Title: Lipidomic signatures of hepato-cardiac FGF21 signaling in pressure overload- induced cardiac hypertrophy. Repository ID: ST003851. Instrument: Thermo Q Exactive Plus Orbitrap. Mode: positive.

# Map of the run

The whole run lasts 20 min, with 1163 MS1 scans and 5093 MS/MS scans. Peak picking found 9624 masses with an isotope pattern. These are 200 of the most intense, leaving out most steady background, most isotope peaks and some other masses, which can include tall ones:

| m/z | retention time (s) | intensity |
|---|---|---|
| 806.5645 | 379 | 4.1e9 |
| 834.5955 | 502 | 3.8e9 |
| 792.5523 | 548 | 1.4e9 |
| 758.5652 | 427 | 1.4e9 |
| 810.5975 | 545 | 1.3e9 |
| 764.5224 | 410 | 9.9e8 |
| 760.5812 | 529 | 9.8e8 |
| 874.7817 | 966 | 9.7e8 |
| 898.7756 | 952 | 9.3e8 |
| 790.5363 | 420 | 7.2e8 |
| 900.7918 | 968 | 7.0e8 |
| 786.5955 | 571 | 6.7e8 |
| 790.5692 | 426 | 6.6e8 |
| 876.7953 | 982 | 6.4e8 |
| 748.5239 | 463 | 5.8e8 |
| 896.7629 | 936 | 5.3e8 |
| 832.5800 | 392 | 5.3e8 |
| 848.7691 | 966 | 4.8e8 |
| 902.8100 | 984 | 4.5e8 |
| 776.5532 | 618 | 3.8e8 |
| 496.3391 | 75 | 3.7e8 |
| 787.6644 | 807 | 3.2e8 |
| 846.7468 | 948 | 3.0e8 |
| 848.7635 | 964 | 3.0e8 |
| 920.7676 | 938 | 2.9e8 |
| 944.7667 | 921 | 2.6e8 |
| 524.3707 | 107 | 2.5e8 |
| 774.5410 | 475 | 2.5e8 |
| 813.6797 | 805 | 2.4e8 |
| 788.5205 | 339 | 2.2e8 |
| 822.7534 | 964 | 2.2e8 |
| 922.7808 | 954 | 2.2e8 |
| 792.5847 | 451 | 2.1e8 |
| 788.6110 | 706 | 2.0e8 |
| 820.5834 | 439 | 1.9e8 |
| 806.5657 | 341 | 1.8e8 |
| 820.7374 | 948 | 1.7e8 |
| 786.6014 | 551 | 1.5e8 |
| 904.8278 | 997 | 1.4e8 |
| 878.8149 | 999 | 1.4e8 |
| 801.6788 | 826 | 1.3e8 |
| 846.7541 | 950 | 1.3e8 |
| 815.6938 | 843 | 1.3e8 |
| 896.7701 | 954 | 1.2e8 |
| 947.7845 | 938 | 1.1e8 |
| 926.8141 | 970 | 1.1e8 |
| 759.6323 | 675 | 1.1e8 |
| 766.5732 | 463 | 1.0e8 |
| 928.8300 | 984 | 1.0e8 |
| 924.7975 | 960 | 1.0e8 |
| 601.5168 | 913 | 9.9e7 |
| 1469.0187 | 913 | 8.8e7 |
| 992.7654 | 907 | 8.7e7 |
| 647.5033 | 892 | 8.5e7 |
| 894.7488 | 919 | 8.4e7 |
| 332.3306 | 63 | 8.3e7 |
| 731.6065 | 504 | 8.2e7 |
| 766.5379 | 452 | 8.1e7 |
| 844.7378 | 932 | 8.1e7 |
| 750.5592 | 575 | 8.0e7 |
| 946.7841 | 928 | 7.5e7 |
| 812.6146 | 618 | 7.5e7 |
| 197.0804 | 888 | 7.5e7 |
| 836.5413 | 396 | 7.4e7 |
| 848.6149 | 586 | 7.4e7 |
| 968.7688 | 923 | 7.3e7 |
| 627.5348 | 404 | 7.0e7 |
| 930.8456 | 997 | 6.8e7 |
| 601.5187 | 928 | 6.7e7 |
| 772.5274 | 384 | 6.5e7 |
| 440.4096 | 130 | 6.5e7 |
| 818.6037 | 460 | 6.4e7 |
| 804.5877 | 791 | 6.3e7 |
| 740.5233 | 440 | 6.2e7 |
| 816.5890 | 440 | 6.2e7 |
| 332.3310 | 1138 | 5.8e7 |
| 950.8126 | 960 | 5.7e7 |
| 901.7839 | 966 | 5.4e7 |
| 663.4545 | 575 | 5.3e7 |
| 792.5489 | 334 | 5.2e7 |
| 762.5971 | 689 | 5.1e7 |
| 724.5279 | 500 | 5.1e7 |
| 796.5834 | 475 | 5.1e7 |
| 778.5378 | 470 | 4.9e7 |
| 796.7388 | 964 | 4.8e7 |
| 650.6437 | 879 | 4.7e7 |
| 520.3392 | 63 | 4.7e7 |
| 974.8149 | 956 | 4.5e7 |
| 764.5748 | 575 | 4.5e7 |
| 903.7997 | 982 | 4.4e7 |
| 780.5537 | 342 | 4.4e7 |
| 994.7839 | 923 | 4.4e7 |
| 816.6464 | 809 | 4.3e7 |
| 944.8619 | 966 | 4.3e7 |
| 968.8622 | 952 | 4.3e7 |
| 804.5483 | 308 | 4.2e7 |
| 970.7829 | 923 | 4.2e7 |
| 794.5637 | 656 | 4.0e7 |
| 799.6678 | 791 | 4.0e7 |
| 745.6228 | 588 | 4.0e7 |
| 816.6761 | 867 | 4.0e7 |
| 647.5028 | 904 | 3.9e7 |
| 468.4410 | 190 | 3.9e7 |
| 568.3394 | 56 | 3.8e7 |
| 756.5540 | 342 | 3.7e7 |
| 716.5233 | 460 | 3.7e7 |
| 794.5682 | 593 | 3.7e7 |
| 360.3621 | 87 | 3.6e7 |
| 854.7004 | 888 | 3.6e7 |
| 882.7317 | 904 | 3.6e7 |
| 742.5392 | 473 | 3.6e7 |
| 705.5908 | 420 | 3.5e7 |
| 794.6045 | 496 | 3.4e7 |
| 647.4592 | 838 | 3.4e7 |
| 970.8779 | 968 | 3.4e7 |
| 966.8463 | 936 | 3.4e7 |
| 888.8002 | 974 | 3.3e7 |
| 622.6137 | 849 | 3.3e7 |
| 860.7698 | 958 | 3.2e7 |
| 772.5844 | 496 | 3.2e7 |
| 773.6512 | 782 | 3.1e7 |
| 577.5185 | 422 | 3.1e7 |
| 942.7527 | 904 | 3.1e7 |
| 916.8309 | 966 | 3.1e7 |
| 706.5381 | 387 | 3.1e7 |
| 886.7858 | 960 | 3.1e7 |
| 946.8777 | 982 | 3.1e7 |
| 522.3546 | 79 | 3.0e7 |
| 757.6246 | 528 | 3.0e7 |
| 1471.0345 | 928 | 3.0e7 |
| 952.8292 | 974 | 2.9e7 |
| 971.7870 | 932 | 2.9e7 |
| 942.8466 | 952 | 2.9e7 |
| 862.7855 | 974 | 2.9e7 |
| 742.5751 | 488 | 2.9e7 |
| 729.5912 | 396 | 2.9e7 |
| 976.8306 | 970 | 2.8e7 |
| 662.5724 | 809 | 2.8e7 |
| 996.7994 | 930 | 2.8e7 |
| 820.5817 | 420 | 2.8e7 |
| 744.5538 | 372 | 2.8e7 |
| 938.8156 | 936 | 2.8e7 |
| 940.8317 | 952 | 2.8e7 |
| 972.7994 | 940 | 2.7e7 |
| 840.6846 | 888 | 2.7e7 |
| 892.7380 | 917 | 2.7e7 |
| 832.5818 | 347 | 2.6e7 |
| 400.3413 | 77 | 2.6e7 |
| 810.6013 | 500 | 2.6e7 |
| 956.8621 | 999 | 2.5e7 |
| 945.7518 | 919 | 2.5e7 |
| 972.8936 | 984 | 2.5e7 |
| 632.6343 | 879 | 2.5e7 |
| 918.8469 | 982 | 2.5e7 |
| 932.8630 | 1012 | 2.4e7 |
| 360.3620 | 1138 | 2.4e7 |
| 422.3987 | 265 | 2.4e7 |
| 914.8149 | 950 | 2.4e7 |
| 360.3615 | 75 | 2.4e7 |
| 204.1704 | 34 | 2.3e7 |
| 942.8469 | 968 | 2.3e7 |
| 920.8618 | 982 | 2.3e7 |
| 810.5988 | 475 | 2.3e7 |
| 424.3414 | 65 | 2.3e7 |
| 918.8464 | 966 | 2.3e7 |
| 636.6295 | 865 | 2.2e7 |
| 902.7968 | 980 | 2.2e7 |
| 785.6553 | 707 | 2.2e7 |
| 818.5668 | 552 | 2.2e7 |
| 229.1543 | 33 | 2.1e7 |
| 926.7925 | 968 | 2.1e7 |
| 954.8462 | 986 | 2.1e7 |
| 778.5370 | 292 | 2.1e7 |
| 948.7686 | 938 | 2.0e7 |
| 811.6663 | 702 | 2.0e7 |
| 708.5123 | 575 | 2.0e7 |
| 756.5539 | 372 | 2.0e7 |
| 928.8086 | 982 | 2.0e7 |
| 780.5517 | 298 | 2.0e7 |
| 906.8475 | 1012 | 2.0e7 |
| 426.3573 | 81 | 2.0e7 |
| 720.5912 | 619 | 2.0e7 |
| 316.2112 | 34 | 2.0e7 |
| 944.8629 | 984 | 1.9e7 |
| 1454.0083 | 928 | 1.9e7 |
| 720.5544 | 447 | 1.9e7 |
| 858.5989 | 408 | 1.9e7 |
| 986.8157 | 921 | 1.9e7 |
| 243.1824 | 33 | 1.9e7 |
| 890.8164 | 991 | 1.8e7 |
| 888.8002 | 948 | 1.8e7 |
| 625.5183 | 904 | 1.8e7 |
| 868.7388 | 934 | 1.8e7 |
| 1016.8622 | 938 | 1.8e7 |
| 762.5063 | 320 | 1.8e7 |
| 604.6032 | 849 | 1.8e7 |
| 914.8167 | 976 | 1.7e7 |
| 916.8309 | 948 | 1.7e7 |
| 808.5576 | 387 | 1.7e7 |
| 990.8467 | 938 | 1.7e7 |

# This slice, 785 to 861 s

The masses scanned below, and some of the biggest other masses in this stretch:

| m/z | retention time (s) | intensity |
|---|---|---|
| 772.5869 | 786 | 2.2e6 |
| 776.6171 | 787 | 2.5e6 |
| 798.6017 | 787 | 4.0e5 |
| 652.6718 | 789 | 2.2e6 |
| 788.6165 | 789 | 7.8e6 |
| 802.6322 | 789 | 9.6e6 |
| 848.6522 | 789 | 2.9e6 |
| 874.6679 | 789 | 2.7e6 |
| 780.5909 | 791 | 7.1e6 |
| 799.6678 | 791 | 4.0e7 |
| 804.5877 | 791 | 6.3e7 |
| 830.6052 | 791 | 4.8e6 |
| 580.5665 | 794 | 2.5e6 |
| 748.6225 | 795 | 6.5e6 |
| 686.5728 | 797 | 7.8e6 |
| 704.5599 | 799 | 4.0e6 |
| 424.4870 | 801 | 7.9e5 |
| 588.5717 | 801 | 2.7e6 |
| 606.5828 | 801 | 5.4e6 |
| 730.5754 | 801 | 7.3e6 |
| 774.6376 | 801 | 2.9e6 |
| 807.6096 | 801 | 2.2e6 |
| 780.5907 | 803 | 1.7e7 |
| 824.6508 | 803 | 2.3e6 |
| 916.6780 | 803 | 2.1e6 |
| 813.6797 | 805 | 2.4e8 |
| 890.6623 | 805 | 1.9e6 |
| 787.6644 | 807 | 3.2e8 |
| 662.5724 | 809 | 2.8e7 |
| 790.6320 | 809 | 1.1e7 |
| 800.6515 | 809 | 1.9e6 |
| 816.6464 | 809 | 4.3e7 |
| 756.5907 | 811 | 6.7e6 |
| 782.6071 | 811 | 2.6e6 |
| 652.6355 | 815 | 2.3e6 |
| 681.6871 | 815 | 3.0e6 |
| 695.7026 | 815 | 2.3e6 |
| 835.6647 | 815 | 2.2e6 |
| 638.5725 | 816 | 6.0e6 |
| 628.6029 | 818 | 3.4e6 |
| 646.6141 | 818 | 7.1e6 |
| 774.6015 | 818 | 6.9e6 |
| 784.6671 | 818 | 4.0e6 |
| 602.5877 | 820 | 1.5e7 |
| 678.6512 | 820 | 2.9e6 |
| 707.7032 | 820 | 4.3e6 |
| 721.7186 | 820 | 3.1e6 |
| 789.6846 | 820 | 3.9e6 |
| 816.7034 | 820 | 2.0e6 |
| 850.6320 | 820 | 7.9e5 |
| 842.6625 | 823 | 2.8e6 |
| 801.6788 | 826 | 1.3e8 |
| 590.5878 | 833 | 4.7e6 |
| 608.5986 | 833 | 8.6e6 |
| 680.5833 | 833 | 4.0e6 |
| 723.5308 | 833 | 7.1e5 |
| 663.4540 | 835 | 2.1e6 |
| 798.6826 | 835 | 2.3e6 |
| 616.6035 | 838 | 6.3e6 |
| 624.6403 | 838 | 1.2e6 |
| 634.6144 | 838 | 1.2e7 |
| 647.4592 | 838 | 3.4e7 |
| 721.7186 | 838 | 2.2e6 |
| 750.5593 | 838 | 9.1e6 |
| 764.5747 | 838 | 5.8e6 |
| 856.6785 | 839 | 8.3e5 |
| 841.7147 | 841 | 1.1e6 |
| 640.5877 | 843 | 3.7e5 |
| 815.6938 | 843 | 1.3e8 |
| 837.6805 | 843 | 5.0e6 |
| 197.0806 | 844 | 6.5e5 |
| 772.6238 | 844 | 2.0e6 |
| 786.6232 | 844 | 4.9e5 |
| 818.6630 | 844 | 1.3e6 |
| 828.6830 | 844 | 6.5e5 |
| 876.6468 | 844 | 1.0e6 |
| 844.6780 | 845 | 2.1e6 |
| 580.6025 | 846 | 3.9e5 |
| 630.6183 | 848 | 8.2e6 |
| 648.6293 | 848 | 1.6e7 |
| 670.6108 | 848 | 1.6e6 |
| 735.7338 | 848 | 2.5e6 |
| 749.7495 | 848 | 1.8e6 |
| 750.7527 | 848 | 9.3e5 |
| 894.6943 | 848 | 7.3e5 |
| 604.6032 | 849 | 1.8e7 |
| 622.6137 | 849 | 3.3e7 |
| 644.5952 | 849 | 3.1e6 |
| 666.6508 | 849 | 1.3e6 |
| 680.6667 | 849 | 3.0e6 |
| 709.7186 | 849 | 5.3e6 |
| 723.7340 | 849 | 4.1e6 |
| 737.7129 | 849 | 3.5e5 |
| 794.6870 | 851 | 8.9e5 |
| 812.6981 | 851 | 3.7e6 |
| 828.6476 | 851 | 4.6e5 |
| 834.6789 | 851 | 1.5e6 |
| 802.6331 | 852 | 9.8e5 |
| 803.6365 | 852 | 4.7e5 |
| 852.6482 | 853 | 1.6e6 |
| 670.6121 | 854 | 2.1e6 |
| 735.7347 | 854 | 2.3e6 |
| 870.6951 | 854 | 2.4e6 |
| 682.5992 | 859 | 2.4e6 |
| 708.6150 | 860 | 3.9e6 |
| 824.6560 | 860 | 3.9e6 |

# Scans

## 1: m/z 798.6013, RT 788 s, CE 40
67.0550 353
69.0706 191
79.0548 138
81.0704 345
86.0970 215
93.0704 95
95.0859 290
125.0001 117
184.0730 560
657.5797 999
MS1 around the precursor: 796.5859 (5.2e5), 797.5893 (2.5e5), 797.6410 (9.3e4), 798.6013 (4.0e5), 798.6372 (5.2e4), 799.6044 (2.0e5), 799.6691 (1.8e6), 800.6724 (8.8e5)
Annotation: The ion is C45H85NO8P+. Likely class: Glycerophospholipids.
Annotated peaks:
67.0550 C5H7+
69.0706 C5H9+
79.0548 C6H7+
81.0704 C6H9+
86.0970 C5H12N+
93.0704 C7H9+
95.0859 C7H11+
125.0001 C2H6O4P+
184.0730 C5H15NO4P+

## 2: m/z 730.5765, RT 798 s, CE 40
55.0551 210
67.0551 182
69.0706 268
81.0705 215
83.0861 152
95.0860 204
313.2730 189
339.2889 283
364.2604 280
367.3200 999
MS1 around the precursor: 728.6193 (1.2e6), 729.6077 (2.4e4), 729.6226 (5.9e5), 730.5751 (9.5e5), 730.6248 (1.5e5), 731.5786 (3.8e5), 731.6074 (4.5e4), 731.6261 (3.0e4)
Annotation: Lipid PE O-36:2 (C41H80NO7P, [M+H]+); chains and positions are not fixed.
Annotated peaks:
55.0551 C4H7+
67.0551 C5H7+
69.0706 C5H9+
81.0705 C6H9+
83.0861 C6H11+
95.0860 C7H11+
313.2730 C19H37O3+
339.2889 C21H39O3+
364.2604 C18H39NO4P+
367.3200 C23H43O3+

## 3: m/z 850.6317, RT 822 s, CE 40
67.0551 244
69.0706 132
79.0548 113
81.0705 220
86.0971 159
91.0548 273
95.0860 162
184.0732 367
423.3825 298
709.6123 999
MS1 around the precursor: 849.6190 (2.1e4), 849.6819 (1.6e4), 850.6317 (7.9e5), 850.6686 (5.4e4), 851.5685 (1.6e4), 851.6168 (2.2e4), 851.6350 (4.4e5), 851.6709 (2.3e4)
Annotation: The ion is C49H89NO8P+. Likely class: Glycerophospholipids.
Annotated peaks:
67.0551 C5H7+
69.0706 C5H9+
79.0548 C6H7+
81.0705 C6H9+
86.0971 C5H12N+
91.0548 C7H7+
95.0860 C7H11+
184.0732 C5H15NO4P+
423.3825 C27H51O3+

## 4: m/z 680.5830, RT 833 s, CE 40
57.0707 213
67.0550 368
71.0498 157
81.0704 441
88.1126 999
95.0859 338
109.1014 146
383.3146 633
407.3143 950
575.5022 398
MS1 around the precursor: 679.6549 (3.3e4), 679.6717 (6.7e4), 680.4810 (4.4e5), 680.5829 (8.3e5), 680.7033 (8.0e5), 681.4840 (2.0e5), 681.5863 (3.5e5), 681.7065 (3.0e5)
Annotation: The ion is C41H78NO6+.
Annotated peaks:
57.0707 C4H9+
67.0550 C5H7+
71.0498 C4H7O+
81.0704 C6H9+
95.0859 C7H11+
109.1014 C8H13+
383.3146 C23H43O4+
575.5022 C37H67O4+

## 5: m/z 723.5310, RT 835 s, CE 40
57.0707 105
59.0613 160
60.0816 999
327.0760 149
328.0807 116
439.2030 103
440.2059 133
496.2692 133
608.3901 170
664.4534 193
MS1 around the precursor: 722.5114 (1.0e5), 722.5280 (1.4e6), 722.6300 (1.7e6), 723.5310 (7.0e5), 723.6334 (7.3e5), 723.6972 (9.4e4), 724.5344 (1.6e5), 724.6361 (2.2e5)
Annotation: Small ions: 60.0816 C3H10N+, 59.0613 C2H7N2+, 57.0707 C4H9+. The spectrum may be mixed.

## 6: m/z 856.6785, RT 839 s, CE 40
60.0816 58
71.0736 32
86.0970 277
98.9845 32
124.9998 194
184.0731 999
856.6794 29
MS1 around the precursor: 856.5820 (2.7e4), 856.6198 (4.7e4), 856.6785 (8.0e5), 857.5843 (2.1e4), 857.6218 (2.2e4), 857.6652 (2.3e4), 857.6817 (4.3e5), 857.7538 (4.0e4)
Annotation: The ion is C49H95NO8P+. Likely class: Glycerophospholipids.
Annotated peaks:
60.0816 C3H10N+
86.0970 C5H12N+
124.9998 C2H6O4P+
184.0731 C5H15NO4P+
856.6794 C49H95NO8P+ (precursor)

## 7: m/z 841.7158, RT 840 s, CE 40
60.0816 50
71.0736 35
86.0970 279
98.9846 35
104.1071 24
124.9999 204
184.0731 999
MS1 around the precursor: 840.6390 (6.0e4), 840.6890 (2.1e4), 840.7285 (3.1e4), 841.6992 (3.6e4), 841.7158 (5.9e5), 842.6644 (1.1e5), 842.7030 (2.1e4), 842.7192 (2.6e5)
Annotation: Lipid: SM 44:2;O2 (C49H97N2O6P, [M+H]+).
Annotated peaks:
60.0816 C3H10N+
86.0970 C5H12N+
124.9999 C2H6O4P+
184.0731 C5H15NO4P+

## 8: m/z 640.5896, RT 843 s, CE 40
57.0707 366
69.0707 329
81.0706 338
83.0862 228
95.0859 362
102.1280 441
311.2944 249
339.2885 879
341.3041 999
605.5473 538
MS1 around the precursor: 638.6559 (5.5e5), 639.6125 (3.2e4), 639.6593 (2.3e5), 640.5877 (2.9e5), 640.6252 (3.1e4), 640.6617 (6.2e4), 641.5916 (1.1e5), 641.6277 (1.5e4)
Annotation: The ion is C39H78NO5+. Likely class: Glycerolipids.
Annotated peaks:
57.0707 C4H9+
69.0707 C5H9+
81.0706 C6H9+
83.0862 C6H11+
95.0859 C7H11+
311.2944 C20H39O2+
341.3041 C21H41O3+

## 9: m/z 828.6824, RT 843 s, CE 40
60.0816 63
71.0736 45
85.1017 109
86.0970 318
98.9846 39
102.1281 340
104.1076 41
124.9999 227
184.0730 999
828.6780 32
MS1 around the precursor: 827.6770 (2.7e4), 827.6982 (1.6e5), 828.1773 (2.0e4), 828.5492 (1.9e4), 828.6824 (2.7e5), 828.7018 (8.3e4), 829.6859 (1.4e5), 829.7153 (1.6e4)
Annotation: [M+H]+ of PC O-40:2, C48H94NO7P (rule-based lipid annotation).
Annotated peaks:
60.0816 C3H10N+
85.1017 C6H13+
86.0970 C5H12N+
102.1281 C6H16N+
104.1076 C5H14NO+
124.9999 C2H6O4P+
184.0730 C5H15NO4P+
828.6780 C48H95NO7P+ (precursor)

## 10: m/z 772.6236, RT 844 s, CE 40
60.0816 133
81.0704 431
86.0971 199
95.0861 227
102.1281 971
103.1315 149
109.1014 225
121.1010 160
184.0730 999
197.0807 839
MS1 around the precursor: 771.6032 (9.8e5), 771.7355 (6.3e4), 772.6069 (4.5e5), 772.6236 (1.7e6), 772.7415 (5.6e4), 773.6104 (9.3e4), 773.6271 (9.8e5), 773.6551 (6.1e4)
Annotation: Lipid: PC O-36:2 (C44H86NO7P, [M+H]+).
Annotated peaks:
60.0816 C3H10N+
81.0704 C6H9+
86.0971 C5H12N+
95.0861 C7H11+
102.1281 C6H16N+
109.1014 C8H13+
121.1010 C9H13+
184.0730 C5H15NO4P+
197.0807 C10H13O4+

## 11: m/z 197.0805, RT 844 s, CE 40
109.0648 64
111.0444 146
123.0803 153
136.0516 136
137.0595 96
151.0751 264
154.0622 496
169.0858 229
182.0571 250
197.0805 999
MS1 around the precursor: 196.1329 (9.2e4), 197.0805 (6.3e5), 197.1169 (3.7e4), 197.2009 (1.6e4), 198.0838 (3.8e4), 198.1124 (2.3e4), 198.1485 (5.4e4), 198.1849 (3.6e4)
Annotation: Comes out with scan 10, which has this ion among its fragments, so it may be a piece broken off in the ion source. Going by this scan only: The ion is C10H13O4+.
Annotated peaks:
109.0648 C7H9O+ (loss of C3H4O3)
111.0444 C6H7O2+ (loss of C4H6O2)
123.0803 C8H11O+ (loss of C2H2O3)
136.0516 C8H8O2+•
137.0595 C8H9O2+ (loss of C2H4O2)
151.0751 C9H11O2+ (loss of CH2O2)
154.0622 C8H10O3+•
169.0858 C9H13O3+ (loss of CO)
182.0571 C9H10O4+•
197.0805 C10H13O4+ (precursor)

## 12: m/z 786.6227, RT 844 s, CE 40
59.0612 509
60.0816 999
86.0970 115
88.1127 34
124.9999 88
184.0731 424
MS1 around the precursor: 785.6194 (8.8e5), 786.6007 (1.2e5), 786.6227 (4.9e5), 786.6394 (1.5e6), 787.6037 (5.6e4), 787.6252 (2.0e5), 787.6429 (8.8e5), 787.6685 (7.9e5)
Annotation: Small ions: 86.0970 C5H12N+, 60.0816 C3H10N+, 59.0612 C2H7N2+. The spectrum may be mixed.

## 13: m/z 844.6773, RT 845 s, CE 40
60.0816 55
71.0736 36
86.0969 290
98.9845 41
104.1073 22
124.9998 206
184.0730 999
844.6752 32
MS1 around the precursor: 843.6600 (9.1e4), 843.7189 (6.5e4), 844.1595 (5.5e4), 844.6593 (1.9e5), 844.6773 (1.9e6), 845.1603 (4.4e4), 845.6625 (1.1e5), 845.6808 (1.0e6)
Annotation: Level 3: PC 40:1 | C48H94NO8P | [M+H]+.
Annotated peaks:
60.0816 C3H10N+
86.0969 C5H12N+
98.9845 H4O4P+
124.9998 C2H6O4P+
184.0730 C5H15NO4P+
844.6752 C48H95NO8P+ (precursor)

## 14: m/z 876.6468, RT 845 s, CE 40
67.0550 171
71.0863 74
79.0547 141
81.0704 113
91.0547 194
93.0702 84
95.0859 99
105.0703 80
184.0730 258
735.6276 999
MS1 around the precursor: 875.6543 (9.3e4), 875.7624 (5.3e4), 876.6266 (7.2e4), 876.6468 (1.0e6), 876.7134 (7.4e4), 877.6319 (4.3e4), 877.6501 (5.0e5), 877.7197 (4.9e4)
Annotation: The ion is C51H91NO8P+.

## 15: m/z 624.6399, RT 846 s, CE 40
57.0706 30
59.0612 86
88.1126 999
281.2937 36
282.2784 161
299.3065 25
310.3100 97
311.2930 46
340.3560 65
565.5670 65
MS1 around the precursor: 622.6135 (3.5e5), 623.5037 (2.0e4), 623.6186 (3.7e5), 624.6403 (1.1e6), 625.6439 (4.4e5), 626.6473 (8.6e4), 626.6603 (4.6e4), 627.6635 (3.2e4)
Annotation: Tentative formulas, best first: C44H82N+, score 0.17. Small ions: 88.1126 C5H14N+, 59.0612 C2H7N2+.

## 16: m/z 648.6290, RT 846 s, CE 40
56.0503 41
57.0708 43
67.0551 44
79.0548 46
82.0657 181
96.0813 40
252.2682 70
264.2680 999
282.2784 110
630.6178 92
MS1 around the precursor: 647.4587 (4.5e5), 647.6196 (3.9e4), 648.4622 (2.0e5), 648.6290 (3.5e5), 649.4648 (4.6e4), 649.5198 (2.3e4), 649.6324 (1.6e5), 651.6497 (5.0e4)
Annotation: The fragments point to ceramide: Cer 18:1;O2/24:1, C42H81NO3, [M+H]+. Double-bond positions are not determined.
Annotated peaks:
56.0503 C3H6N+
57.0708 C4H9+
67.0551 C5H7+
79.0548 C6H7+
82.0657 C5H8N+
252.2682 C17H34N+
264.2680 C18H34N+
630.6178 C42H80NO2+ (loss of H2O)

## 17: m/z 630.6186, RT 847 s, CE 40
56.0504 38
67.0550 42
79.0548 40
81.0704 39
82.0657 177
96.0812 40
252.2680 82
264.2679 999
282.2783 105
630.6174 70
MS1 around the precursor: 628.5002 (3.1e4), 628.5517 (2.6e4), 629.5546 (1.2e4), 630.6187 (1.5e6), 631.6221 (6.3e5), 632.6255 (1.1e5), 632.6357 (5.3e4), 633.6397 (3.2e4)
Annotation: Elutes with scan 16, and together they fit one molecule, C42H81NO3, as [M+H]+ there and [M+H-H2O]+ here. That would make the ion C42H80NO2+.
Annotated peaks:
67.0550 C5H7+
79.0548 C6H7+
82.0657 C5H8N+
96.0812 C6H10N+
252.2680 C17H34N+
264.2679 C18H34N+
630.6174 C42H80NO2+ (precursor)

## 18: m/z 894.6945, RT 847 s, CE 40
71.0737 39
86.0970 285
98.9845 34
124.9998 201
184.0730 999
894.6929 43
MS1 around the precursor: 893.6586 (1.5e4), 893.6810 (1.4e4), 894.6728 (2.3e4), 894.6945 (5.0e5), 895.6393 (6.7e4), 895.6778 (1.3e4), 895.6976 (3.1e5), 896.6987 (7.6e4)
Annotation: phosphatidylcholine; PC 44:4; C52H96NO8P; [M+H]+. Only the total of carbons and double bonds is known.
Annotated peaks:
86.0970 C5H12N+
124.9998 C2H6O4P+
184.0730 C5H15NO4P+
894.6929 C52H97NO8P+ (precursor)

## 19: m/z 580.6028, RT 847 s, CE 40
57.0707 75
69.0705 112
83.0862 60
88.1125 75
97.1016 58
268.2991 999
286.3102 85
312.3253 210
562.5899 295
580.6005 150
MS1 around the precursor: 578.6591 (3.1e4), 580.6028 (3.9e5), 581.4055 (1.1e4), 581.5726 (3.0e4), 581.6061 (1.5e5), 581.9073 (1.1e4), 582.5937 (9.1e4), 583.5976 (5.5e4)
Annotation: Ion C38H78NO2+, likely [M+H]+ of C38H77NO2; structure open.

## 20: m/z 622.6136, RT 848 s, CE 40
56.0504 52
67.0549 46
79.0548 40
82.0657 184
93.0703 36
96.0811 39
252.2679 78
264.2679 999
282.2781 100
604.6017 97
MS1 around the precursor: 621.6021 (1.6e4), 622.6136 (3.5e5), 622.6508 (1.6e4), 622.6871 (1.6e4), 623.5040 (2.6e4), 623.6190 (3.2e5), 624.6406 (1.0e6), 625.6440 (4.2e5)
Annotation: Fragments are those of a ceramide. Mass fits Cer 18:1;O2/22:0, C40H79NO3, as [M+H]+.
Annotated peaks:
56.0504 C3H6N+
67.0549 C5H7+
82.0657 C5H8N+
264.2679 C18H34N+
604.6017 C40H78NO2+ (loss of H2O)

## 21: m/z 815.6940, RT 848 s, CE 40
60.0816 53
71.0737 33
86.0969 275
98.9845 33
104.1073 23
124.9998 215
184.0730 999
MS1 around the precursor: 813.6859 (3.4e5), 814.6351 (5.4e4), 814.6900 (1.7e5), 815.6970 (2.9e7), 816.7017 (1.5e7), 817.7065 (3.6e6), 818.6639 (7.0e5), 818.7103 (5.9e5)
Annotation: Lipid SM 42:1;O2 (C47H95N2O6P, [M+H]+); chains and positions are not fixed.
Annotated peaks:
60.0816 C3H10N+
86.0969 C5H12N+
124.9998 C2H6O4P+
184.0730 C5H15NO4P+

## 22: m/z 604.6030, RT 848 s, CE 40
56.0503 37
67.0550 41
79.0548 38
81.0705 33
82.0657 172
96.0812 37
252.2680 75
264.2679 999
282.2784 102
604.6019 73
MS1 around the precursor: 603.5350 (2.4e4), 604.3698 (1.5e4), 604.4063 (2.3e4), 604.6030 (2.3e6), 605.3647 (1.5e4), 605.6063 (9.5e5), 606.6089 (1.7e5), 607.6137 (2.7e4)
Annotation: Comes out with scan 20, and the two masses fit one molecule, C40H79NO3, as [M+H]+ there and [M+H-H2O]+ here. That would make the ion C40H78NO2+.
Annotated peaks:
67.0550 C5H7+
82.0657 C5H8N+
252.2680 C17H34N+
264.2679 C18H34N+
604.6019 C40H78NO2+ (precursor)

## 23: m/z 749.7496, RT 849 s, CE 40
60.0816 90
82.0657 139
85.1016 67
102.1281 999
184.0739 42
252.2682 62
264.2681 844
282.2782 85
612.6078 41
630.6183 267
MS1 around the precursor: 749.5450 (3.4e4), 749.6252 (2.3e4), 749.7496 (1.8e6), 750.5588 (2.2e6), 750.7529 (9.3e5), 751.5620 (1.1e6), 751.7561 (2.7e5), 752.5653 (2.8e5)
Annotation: Tentatively the lipid Cer 48:2;O2 (C48H93NO3, [M+NH4]+).
Annotated peaks:
60.0816 C3H10N+
82.0657 C5H8N+
85.1016 C6H13+
102.1281 C6H16N+
252.2682 C17H34N+
264.2681 C18H34N+

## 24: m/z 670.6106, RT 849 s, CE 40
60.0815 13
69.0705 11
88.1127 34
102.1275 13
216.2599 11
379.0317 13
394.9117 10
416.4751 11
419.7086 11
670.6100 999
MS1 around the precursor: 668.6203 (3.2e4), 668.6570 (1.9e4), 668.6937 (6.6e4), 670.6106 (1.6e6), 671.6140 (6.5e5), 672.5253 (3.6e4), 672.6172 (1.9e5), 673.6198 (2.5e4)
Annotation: Appears at about the same time as scan 16, and the two masses fit one molecule, C42H81NO3, as [M+H]+ there and [M+Na]+ here. So this ion is probably C42H81NNaO3+.

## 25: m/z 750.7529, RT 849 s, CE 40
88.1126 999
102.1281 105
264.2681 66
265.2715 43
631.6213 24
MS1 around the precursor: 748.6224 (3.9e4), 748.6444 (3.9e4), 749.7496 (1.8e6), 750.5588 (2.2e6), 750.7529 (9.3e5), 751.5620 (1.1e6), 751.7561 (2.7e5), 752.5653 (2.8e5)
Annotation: Small ions: 102.1281 C6H16N+, 88.1126 C5H14N+. The spectrum may be mixed.

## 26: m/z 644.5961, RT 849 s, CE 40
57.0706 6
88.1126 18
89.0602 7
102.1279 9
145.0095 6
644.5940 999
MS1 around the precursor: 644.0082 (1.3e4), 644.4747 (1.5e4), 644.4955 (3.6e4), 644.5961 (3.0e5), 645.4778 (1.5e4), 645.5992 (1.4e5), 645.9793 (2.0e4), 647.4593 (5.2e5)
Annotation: Appears at about the same time as scan 20, and the two masses fit one molecule, C40H79NO3, as [M+H]+ there and [M+Na]+ here. Lipid Cer 40:1;O2 (C40H79NO3, [M+Na]+); chains and positions are not fixed. This ion alone may not settle the call.
Annotated peaks:
57.0706 C4H9+
88.1126 C5H14N+
102.1279 C6H16N+
644.5940 C40H79NNaO3+ (precursor)

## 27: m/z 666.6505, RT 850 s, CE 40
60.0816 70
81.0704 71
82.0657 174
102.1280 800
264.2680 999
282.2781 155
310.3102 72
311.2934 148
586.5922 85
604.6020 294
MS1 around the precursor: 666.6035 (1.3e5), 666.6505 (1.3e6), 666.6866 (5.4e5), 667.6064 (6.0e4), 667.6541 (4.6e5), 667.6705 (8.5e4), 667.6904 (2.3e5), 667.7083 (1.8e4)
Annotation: Tentative formulas, best first: C46H84NO+, score 0.17. Small ions: 102.1280 C6H16N+, 82.0657 C5H8N+, 81.0704 C6H9+, 60.0816 C3H10N+.

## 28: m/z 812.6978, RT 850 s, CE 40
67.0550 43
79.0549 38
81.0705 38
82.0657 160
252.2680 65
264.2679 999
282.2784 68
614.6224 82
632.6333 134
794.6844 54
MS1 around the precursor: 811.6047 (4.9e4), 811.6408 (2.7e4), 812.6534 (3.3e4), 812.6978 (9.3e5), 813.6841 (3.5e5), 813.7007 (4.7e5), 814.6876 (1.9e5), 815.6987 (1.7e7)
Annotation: The fragments point to hexosylceramide: HexCer 18:1;O2/24:0, C48H93NO8, [M+H]+. Double-bond positions are not determined.
Annotated peaks:
67.0550 C5H7+
82.0657 C5H8N+
252.2680 C17H34N+
264.2679 C18H34N+
282.2784 C18H36NO+
614.6224 C42H80NO+
632.6333 C42H82NO2+

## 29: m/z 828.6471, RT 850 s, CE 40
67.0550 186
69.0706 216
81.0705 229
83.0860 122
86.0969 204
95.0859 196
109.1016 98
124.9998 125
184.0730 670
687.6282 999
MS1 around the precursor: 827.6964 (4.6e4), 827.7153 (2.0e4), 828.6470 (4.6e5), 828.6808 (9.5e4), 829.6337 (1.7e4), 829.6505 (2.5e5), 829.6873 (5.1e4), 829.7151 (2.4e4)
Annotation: The ion is C47H91NO8P+. Likely class: Glycerophospholipids.
Annotated peaks:
67.0550 C5H7+
69.0706 C5H9+
81.0705 C6H9+
83.0860 C6H11+
86.0969 C5H12N+
95.0859 C7H11+
109.1016 C8H13+
124.9998 C2H6O4P+
184.0730 C5H15NO4P+
687.6282 C45H83O4+

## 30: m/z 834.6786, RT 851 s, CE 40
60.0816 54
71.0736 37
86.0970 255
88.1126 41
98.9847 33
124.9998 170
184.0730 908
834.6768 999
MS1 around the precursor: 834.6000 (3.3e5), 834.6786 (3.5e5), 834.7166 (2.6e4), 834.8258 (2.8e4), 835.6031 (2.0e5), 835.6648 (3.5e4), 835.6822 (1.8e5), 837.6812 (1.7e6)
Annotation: Appears at about the same time as scan 28, and the two masses fit one molecule, C48H93NO8, as [M+H]+ there and [M+Na]+ here. From this scan alone: Small ions: 86.0970 C5H12N+, 60.0816 C3H10N+. The spectrum may be mixed.

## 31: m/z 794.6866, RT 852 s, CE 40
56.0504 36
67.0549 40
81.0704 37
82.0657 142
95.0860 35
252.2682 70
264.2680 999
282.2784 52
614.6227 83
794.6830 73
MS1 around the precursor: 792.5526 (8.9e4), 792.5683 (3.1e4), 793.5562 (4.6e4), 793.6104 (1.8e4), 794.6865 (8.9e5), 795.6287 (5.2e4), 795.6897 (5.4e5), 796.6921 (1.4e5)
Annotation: Appears at about the same time as scan 28, and together they fit one molecule, C48H93NO8, as [M+H]+ there and [M+H-H2O]+ here. The ion is then C48H92NO7+.
Annotated peaks:
82.0657 C5H8N+
252.2682 C17H34N+
264.2680 C18H34N+
282.2784 C18H36NO+
614.6227 C42H80NO+
794.6830 C48H92NO7+ (precursor)

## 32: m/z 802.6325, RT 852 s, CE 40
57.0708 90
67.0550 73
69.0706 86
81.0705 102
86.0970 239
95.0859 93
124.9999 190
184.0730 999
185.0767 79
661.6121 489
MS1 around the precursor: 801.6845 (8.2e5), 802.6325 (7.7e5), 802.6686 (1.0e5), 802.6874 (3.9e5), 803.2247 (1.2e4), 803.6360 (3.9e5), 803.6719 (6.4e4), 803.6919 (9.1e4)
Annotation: The ion is C45H89NO8P+.
Annotated peaks:
57.0708 C4H9+
67.0550 C5H7+
69.0706 C5H9+
81.0705 C6H9+
86.0970 C5H12N+
95.0859 C7H11+
124.9999 C2H6O4P+
184.0730 C5H15NO4P+
661.6121 C43H81O4+

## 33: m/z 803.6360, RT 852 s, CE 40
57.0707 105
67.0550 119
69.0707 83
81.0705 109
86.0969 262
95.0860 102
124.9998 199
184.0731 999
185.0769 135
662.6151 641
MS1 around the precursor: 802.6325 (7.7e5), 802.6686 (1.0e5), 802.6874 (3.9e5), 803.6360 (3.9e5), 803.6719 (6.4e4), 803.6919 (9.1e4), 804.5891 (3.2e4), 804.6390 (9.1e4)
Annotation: The ion is C45H89NO8P+. Likely class: Glycerophospholipids. The selected precursor is its M+1 isotope peak.

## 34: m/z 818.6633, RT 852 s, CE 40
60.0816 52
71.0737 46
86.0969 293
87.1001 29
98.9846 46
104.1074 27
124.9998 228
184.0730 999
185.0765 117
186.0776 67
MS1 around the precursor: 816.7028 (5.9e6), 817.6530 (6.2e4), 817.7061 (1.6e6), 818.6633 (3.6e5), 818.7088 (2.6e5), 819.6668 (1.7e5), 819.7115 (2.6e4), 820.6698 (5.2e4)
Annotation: PC 38:0, C46H92NO8P, [M+H]+; phosphatidylcholine by its class-specific fragments. Only the total of carbons and double bonds is known.
Annotated peaks:
60.0816 C3H10N+
86.0969 C5H12N+
98.9846 H4O4P+
124.9998 C2H6O4P+
184.0730 C5H15NO4P+

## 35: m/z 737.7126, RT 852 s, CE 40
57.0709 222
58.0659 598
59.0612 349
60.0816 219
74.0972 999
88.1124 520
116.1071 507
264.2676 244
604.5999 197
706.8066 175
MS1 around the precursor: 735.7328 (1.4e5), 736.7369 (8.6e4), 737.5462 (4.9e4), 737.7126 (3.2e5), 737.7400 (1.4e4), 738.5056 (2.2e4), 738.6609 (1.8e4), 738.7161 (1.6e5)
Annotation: Tentative formulas, best first: C46H93N2O4+, score 0.71. If C46H93N2O4+: fragments: 116.1071 C6H14NO+, 88.1124 C5H14N+, 74.0972 C4H12N+, 60.0816 C3H10N+, 59.0612 C2H7N2+, 58.0659 C3H8N+, 57.0709 C4H9+.

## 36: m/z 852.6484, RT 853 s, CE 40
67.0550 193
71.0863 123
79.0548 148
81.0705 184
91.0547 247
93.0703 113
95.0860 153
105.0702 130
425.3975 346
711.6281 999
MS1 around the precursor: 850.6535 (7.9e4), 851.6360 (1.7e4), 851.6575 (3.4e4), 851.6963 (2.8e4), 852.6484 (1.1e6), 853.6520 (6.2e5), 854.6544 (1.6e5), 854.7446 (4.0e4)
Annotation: phosphatidylethanolamine; PE 44:4; C49H90NO8P; [M+H]+.
Annotated peaks:
67.0550 C5H7+
71.0863 C5H11+
79.0548 C6H7+
81.0705 C6H9+
91.0547 C7H7+
93.0703 C7H9+
95.0860 C7H11+
105.0702 C8H9+
711.6281 C47H83O4+

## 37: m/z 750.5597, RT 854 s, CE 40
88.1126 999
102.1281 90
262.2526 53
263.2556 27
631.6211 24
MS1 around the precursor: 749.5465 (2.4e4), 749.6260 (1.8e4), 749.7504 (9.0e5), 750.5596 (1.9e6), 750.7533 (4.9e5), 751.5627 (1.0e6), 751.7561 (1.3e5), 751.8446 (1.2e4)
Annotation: Small ions: 102.1281 C6H16N+, 88.1126 C5H14N+.

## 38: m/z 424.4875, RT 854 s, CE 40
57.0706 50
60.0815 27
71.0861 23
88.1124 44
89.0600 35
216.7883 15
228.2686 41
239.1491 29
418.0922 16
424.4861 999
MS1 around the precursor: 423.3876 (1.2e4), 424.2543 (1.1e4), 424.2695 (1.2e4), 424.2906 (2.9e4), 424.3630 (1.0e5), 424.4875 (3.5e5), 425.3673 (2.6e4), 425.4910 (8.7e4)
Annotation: Tentative formulas, best first: C29H62N+, score 0.78. If C29H62N+: assigned ions: 228.2686 C15H34N+, 88.1124 C5H14N+, 71.0861 C5H11+, 60.0815 C3H10N+, 57.0706 C4H9+.

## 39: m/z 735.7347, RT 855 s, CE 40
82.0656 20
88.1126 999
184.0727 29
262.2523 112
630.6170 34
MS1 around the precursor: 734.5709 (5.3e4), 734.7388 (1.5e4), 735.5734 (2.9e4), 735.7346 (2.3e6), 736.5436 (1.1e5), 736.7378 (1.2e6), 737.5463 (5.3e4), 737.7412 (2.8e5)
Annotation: Tentative formulas, best first: C47H95N2O3+, score 0.24. Small ions: 88.1126 C5H14N+.

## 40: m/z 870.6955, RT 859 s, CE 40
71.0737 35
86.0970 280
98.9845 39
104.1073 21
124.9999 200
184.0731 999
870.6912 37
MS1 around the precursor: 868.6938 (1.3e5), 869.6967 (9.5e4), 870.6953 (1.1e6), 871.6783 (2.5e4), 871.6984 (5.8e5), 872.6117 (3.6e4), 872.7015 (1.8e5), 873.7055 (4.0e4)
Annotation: Level 3: PC 42:2 | C50H96NO8P | [M+H]+.
Annotated peaks:
86.0970 C5H12N+
124.9999 C2H6O4P+
184.0731 C5H15NO4P+
870.6912 C50H97NO8P+ (precursor)

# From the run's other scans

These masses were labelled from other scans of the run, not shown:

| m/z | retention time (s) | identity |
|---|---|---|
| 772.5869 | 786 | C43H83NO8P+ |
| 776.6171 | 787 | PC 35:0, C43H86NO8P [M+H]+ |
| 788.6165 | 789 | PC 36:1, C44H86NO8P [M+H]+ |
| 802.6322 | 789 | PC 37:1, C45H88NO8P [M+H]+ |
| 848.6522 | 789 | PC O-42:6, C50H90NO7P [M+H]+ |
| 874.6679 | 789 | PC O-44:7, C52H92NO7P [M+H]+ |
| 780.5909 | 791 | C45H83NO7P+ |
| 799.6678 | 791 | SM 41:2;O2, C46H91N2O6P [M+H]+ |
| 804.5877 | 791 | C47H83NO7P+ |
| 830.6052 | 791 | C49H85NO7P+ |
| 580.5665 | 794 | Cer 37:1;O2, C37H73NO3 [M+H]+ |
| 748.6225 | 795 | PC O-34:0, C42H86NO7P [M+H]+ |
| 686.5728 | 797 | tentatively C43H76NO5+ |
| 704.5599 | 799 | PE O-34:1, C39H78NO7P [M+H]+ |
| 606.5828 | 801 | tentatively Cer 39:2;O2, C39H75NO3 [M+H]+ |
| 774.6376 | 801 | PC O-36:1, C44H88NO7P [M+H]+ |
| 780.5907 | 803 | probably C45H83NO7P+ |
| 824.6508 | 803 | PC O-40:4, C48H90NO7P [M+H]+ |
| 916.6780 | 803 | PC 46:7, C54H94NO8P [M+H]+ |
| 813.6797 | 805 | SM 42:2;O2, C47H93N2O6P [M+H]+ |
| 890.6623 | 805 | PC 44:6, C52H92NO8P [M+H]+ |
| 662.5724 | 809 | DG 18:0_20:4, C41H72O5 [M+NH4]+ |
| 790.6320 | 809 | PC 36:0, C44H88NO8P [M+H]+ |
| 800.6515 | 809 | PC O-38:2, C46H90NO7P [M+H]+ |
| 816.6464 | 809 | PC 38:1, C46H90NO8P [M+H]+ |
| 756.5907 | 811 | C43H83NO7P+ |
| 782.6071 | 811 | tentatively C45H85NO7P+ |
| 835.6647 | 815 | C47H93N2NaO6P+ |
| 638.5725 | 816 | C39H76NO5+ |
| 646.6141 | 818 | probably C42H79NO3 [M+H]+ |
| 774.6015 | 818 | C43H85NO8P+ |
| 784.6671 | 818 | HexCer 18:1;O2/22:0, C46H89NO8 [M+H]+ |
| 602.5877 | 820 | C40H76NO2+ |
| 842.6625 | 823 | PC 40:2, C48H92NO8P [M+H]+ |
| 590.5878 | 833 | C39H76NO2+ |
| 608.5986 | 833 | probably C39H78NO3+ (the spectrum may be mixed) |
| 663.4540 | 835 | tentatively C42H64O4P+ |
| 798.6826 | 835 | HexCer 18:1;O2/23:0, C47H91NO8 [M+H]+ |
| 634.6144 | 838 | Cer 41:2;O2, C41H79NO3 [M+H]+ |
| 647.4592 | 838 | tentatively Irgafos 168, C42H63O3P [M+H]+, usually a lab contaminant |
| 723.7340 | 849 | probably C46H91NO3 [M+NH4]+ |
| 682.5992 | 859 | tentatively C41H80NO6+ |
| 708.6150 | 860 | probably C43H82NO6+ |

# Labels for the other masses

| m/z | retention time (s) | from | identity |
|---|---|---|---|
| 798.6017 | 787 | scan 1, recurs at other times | C45H85NO8P+ (perhaps background, or a peak's tail) |
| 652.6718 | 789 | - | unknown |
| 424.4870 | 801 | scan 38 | unknown |
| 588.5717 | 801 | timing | probably [M+H-H2O]+ of the molecule that gives 606.5828 (tentatively Cer 39:2;O2) |
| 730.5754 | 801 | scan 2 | PE O-36:2, C41H80NO7P [M+H]+ |
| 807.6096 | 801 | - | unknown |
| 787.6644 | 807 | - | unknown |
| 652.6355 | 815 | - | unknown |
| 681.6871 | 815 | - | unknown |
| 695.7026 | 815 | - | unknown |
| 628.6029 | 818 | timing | probably [M+H-H2O]+ of the molecule that gives 646.6141 (C42H79NO3) |
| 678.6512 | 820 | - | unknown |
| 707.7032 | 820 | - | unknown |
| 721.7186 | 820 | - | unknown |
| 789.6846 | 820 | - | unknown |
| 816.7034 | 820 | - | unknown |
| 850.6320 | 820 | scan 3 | C49H89NO8P+ |
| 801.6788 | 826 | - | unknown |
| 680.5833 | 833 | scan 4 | C41H78NO6+ |
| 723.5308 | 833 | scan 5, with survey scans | probably an isotope peak of 722.5275 |
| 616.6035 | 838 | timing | probably [M+H-H2O]+ of the molecule that gives 634.6144 (Cer 41:2;O2) |
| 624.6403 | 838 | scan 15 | unknown |
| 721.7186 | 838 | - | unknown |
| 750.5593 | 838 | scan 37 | unknown |
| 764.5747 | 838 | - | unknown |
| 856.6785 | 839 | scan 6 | C49H95NO8P+ |
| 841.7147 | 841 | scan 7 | SM 44:2;O2, C49H97N2O6P [M+H]+ |
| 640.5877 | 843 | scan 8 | C39H78NO5+ |
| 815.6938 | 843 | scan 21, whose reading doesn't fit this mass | unknown |
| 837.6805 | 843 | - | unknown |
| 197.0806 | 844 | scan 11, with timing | C10H13O4+, probably an in-source fragment of the molecule that gives 772.6238 (PC O-36:2) |
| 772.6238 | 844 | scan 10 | PC O-36:2, C44H86NO7P [M+H]+ |
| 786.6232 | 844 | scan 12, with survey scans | probably an isotope peak of 785.6201 |
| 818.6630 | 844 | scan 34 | PC 38:0, C46H92NO8P [M+H]+ |
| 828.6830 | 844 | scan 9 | PC O-40:2, C48H94NO7P [M+H]+ |
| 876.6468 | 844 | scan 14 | probably C51H91NO8P+ |
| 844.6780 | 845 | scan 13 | PC 40:1, C48H94NO8P [M+H]+ |
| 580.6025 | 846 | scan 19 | probably C38H77NO2 [M+H]+ |
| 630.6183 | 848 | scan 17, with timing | probably [M+H-H2O]+ of the molecule that gives 648.6293 (Cer 18:1;O2/24:1) |
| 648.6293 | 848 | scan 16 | Cer 18:1;O2/24:1, C42H81NO3 [M+H]+ |
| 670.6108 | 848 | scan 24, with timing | probably [M+Na]+ of the molecule that gives 648.6293 (Cer 18:1;O2/24:1) |
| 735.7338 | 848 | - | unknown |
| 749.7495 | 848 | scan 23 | tentatively Cer 48:2;O2, C48H93NO3 [M+NH4]+ |
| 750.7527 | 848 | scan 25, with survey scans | probably an isotope peak of 749.7495 |
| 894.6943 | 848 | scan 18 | PC 44:4, C52H96NO8P [M+H]+ |
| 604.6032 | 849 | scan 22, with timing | probably [M+H-H2O]+ of the molecule that gives 622.6137 (Cer 18:1;O2/22:0) |
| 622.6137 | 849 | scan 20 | Cer 18:1;O2/22:0, C40H79NO3 [M+H]+ |
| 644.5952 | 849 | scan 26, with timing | probably [M+Na]+ of the molecule that gives 622.6137 (Cer 18:1;O2/22:0) |
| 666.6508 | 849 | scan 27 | unknown |
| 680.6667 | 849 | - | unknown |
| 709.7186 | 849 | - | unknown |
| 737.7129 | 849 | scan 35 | unknown |
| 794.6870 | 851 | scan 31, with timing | probably [M+H-H2O]+ of the molecule that gives 812.6981 (HexCer 18:1;O2/24:0) |
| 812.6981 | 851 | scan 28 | HexCer 18:1;O2/24:0, C48H93NO8 [M+H]+ |
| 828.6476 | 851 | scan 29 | C47H91NO8P+ |
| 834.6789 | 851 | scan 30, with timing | probably [M+Na]+ of the molecule that gives 812.6981 (HexCer 18:1;O2/24:0) |
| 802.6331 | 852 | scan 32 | C45H89NO8P+ |
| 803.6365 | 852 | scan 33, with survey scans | probably an isotope peak of 802.6331 |
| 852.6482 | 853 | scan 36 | PE 44:4, C49H90NO8P [M+H]+ |
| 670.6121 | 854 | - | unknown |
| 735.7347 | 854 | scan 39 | unknown |
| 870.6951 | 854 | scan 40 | PC 42:2, C50H96NO8P [M+H]+ |
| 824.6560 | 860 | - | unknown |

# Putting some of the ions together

- At 801 s, 2 masses probably come from one molecule, tentatively Cer 39:2;O2 (C39H75NO3): 606.5828 [M+H]+ and 588.5717 [M+H-H2O]+.
- At 818 s, 2 masses probably come from one molecule, C42H79NO3: 646.6141 [M+H]+ and 628.6029 [M+H-H2O]+.
- At 838 s, 2 masses probably come from one molecule, Cer 41:2;O2 (C41H79NO3): 634.6144 [M+H]+ and 616.6035 [M+H-H2O]+.
- At 844 s, 2 masses probably come from one molecule, PC O-36:2 (C44H86NO7P): 772.6238 [M+H]+ and 197.0806 fragment.
- At 848 s, 3 masses probably come from one molecule, Cer 18:1;O2/24:1 (C42H81NO3): 648.6293 [M+H]+, 670.6108 [M+Na]+ and 630.6183 [M+H-H2O]+.
- At 849 s, 3 masses probably come from one molecule, Cer 18:1;O2/22:0 (C40H79NO3): 622.6137 [M+H]+, 644.5952 [M+Na]+ and 604.6032 [M+H-H2O]+.
- At 851 s, 3 masses probably come from one molecule, HexCer 18:1;O2/24:0 (C48H93NO8): 812.6981 [M+H]+, 834.6789 [M+Na]+ and 794.6870 [M+H-H2O]+.